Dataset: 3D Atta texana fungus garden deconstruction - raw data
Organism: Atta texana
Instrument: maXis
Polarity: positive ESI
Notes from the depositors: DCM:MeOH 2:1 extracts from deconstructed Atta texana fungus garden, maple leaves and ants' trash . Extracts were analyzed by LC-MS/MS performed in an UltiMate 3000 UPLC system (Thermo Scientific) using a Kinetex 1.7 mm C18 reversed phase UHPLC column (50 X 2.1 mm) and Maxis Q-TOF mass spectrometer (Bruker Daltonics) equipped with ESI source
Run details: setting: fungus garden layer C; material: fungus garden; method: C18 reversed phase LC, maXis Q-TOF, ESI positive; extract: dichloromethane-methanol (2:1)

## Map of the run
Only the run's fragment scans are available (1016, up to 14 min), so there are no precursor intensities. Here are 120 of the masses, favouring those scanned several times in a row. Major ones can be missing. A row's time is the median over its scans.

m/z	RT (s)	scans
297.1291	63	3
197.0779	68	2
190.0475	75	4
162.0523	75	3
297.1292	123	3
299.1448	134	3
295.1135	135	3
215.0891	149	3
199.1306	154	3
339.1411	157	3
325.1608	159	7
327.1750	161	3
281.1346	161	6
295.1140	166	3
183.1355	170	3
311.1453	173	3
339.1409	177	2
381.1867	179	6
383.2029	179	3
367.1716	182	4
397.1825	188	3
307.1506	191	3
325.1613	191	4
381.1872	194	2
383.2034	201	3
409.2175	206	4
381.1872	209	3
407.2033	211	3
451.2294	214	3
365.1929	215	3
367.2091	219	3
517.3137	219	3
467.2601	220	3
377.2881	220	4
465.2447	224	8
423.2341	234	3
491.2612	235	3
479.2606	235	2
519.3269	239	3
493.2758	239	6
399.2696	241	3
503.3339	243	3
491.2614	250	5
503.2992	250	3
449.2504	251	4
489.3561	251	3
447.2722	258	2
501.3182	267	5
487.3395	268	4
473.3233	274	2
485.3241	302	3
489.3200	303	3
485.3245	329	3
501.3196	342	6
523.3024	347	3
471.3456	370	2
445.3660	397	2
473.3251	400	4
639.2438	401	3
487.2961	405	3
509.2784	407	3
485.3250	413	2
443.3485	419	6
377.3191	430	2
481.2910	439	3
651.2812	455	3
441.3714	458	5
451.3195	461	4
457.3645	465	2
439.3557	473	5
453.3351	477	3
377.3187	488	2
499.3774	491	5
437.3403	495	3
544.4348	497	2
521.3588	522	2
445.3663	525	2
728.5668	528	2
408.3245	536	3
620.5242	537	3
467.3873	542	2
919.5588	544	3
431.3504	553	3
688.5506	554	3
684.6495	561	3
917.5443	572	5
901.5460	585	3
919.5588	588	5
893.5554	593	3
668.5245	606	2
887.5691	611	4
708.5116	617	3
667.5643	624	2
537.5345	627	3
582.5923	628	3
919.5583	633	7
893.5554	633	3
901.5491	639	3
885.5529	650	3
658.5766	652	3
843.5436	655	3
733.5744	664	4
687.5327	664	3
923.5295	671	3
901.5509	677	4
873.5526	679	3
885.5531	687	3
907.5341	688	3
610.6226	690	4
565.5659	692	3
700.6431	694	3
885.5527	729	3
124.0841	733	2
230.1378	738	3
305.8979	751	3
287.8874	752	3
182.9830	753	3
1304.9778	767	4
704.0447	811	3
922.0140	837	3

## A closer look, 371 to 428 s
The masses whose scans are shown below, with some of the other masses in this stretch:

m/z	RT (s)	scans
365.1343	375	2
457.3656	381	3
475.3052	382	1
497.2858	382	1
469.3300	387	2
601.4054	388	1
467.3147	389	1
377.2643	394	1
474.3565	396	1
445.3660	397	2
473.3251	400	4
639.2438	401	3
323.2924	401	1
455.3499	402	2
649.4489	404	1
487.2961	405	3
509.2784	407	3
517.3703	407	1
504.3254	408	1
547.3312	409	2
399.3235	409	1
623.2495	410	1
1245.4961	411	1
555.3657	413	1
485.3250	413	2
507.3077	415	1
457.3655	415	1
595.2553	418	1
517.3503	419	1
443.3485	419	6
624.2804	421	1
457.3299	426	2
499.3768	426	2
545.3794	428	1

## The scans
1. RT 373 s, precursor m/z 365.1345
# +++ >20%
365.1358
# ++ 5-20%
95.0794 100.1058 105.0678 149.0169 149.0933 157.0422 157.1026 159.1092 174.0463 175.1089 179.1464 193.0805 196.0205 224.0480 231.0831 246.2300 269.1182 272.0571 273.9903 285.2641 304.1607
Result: Ion formula probably C20H22NaO5+. A better scan would help confirm this.

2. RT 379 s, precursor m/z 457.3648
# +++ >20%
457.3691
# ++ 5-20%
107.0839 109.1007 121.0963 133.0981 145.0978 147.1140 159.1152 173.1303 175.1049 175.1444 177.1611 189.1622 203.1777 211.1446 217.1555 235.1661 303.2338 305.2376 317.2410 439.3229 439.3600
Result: Ion formula probably C30H49O3+.

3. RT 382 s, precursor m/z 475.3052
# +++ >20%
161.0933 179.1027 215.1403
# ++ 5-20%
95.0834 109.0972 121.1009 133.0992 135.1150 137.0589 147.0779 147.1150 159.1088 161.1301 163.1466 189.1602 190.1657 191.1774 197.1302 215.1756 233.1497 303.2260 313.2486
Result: Composition C28H43O6+; not identified further. A better scan would help confirm this. Some main peaks are unassigned, so the spectrum may be mixed.

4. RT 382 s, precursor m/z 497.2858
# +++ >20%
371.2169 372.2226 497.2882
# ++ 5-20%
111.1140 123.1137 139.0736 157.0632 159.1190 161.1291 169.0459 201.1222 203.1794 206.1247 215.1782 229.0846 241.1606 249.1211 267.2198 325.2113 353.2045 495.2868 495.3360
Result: Ion formula probably C28H42NaO6+. A better scan would help confirm this.

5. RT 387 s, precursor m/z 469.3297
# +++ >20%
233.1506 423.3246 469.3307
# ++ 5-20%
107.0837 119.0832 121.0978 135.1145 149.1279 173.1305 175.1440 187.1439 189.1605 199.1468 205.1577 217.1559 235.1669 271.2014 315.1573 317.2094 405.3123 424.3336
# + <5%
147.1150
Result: Composition C30H45O4+; not identified further. A better scan would help confirm this.

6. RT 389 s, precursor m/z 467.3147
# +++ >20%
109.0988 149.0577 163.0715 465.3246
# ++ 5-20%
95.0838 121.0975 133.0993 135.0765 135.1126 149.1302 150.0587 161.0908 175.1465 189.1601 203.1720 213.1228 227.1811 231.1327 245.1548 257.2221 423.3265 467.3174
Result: Ion formula probably C30H43O4+. A better scan would help confirm this. Some main peaks are unassigned, so the spectrum may be mixed.

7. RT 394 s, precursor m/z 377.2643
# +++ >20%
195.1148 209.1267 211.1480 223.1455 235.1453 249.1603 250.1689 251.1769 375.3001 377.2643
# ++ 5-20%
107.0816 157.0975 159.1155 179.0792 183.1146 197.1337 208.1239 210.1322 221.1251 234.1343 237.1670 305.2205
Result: Small ions: 107.0816 C3H11N2O2+. No confident formula. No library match.

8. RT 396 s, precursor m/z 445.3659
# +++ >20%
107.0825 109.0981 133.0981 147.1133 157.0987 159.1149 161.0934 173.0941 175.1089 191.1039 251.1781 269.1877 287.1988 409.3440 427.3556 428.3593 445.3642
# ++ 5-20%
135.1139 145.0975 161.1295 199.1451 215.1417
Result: Composition C29H49O3+; not identified further. A better scan would help confirm this. Some main peaks are unassigned, so the spectrum may be mixed.

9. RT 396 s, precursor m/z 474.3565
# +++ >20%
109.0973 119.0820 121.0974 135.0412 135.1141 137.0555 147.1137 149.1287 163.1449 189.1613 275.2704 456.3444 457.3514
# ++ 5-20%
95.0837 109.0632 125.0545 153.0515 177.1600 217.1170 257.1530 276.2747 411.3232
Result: Ion formula probably C29H48NO4+. A better scan would help confirm this. Some main peaks are unassigned, so the spectrum may be mixed.

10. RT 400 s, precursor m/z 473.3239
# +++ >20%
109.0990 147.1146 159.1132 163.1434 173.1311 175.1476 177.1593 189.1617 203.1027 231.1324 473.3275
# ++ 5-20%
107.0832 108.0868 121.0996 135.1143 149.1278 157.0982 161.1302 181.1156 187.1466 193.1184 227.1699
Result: Ion formula probably C29H45O5+. A better scan would help confirm this. Some main peaks are unassigned, so the spectrum may be mixed.

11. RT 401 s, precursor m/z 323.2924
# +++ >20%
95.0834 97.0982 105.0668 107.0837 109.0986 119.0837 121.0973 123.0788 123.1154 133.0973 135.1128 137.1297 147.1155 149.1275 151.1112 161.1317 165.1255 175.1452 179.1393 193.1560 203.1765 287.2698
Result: Ion formula probably C21H39O2+. A better scan would help confirm this. Some main peaks are unassigned, so the spectrum may be mixed.

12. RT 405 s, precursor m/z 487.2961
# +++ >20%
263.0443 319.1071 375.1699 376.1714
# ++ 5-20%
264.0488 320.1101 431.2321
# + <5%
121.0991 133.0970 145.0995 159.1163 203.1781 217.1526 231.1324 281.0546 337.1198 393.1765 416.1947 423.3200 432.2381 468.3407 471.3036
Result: Composition C29H44O4P+; not identified further. A better scan would help confirm this.

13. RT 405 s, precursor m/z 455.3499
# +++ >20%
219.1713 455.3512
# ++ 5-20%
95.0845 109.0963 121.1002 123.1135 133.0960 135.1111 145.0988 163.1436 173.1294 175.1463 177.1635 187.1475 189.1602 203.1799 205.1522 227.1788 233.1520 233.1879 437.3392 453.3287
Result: C30H47O3+; most likely C30H46O3 as [M+H]+. No structure assigned.

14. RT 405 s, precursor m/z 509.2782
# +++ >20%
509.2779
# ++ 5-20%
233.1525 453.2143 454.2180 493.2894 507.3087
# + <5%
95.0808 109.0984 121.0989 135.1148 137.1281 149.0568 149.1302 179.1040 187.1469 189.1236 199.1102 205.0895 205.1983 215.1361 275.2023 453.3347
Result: Ion formula probably C29H43NaO4P+. Another ion of the same compound would help confirm this.

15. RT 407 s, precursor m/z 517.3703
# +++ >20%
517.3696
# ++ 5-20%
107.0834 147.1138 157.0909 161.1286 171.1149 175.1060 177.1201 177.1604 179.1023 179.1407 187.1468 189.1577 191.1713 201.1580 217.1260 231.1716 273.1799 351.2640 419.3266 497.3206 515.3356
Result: Small ions: 161.1286 C7H17N2O2+. No confident formula. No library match.

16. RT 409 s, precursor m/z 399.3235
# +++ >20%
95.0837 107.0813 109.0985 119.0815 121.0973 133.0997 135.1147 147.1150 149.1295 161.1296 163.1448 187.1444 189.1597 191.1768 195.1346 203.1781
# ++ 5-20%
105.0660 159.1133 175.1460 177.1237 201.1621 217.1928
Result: Ion formula probably C27H43O2+. A better scan would help confirm this. Some main peaks are unassigned, so the spectrum may be mixed.

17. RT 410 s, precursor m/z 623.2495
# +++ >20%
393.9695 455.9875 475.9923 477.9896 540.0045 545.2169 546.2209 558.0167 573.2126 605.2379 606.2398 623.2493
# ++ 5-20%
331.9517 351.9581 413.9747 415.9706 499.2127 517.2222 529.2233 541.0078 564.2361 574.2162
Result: C35H35N4O7+; most likely C35H34N4O7 as [M+H]+. No structure assigned.

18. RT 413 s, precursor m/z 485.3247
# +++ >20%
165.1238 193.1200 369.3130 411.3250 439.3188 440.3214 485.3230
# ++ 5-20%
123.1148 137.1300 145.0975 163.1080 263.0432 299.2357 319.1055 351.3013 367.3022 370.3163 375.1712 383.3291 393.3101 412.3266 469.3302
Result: Composition C30H45O5+; not identified further. A better scan would help confirm this.

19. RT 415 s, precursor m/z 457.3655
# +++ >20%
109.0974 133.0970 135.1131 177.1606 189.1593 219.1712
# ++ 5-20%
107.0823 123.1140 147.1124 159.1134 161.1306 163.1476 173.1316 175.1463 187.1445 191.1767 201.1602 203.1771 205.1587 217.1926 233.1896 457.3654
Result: Composition C30H49O3+; not identified further. A better scan would help confirm this. Some main peaks are unassigned, so the spectrum may be mixed.

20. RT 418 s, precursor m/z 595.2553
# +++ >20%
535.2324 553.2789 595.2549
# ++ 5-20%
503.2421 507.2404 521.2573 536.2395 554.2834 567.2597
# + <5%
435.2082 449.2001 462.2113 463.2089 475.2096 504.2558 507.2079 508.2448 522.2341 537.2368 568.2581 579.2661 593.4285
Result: C34H35N4O6+; most likely C34H34N4O6 as [M+H]+. No structure assigned. Class: Tetrapyrroles and derivatives.
Peak formulas, by exact mass:
  435.2082 C29H27N2O2+ (C5H8N2O4 lost)
  449.2001 C33H25N2+
  507.2404 C31H31N4O3+ (C3H4O3 lost)
  535.2324 C32H31N4O4+ (C2H4O2 lost)
  536.2395 C32H32N4O4+•
  567.2597 C33H35N4O5+ (CO lost)
  595.2549 precursor

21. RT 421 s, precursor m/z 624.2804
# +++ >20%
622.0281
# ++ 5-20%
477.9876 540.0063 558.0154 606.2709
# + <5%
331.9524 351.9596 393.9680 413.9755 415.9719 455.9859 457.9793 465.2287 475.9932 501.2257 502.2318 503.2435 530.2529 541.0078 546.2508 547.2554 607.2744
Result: Ion formula probably C35H38N5O6+. Another ion of the same compound would help confirm this. Some main peaks are unassigned, so the spectrum may be mixed.

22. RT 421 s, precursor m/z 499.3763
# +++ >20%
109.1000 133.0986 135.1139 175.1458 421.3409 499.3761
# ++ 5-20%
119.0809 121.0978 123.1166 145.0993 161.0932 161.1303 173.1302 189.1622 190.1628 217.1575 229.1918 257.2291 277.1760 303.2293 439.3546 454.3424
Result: Composition C32H51O4+; not identified further. Some main peaks are unassigned, so the spectrum may be mixed.

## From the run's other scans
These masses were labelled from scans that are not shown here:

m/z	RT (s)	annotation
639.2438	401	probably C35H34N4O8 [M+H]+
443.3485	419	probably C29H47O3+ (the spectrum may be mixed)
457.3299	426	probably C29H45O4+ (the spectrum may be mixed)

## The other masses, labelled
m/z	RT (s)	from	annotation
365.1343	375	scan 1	tentatively C20H22NaO5+
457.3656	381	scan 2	tentatively C30H49O3+
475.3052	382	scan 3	probably C28H43O6+ (the spectrum may be mixed)
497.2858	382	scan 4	tentatively C28H42NaO6+
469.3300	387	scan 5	probably C30H45O4+
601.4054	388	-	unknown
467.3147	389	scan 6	tentatively C30H43O4+ (the spectrum may be mixed)
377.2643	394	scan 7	unknown
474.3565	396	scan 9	tentatively C29H48NO4+ (the spectrum may be mixed)
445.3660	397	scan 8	probably C29H49O3+ (the spectrum may be mixed)
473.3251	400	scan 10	tentatively C29H45O5+ (the spectrum may be mixed)
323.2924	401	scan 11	tentatively C21H39O2+ (the spectrum may be mixed)
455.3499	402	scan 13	probably C30H46O3 [M+H]+
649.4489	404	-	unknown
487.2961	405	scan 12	probably C29H44O4P+
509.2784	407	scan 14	tentatively C29H43NaO4P+
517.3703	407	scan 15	unknown
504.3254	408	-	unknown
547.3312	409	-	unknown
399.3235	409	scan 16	tentatively C27H43O2+ (the spectrum may be mixed)
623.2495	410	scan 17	probably C35H34N4O7 [M+H]+
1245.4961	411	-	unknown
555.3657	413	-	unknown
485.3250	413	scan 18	probably C30H45O5+
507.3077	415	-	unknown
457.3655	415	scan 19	probably C30H49O3+ (the spectrum may be mixed)
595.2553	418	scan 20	probably C34H34N4O6 [M+H]+
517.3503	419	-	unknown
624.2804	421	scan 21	tentatively C35H38N5O6+ (the spectrum may be mixed)
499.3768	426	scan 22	probably C32H51O4+ (the spectrum may be mixed)
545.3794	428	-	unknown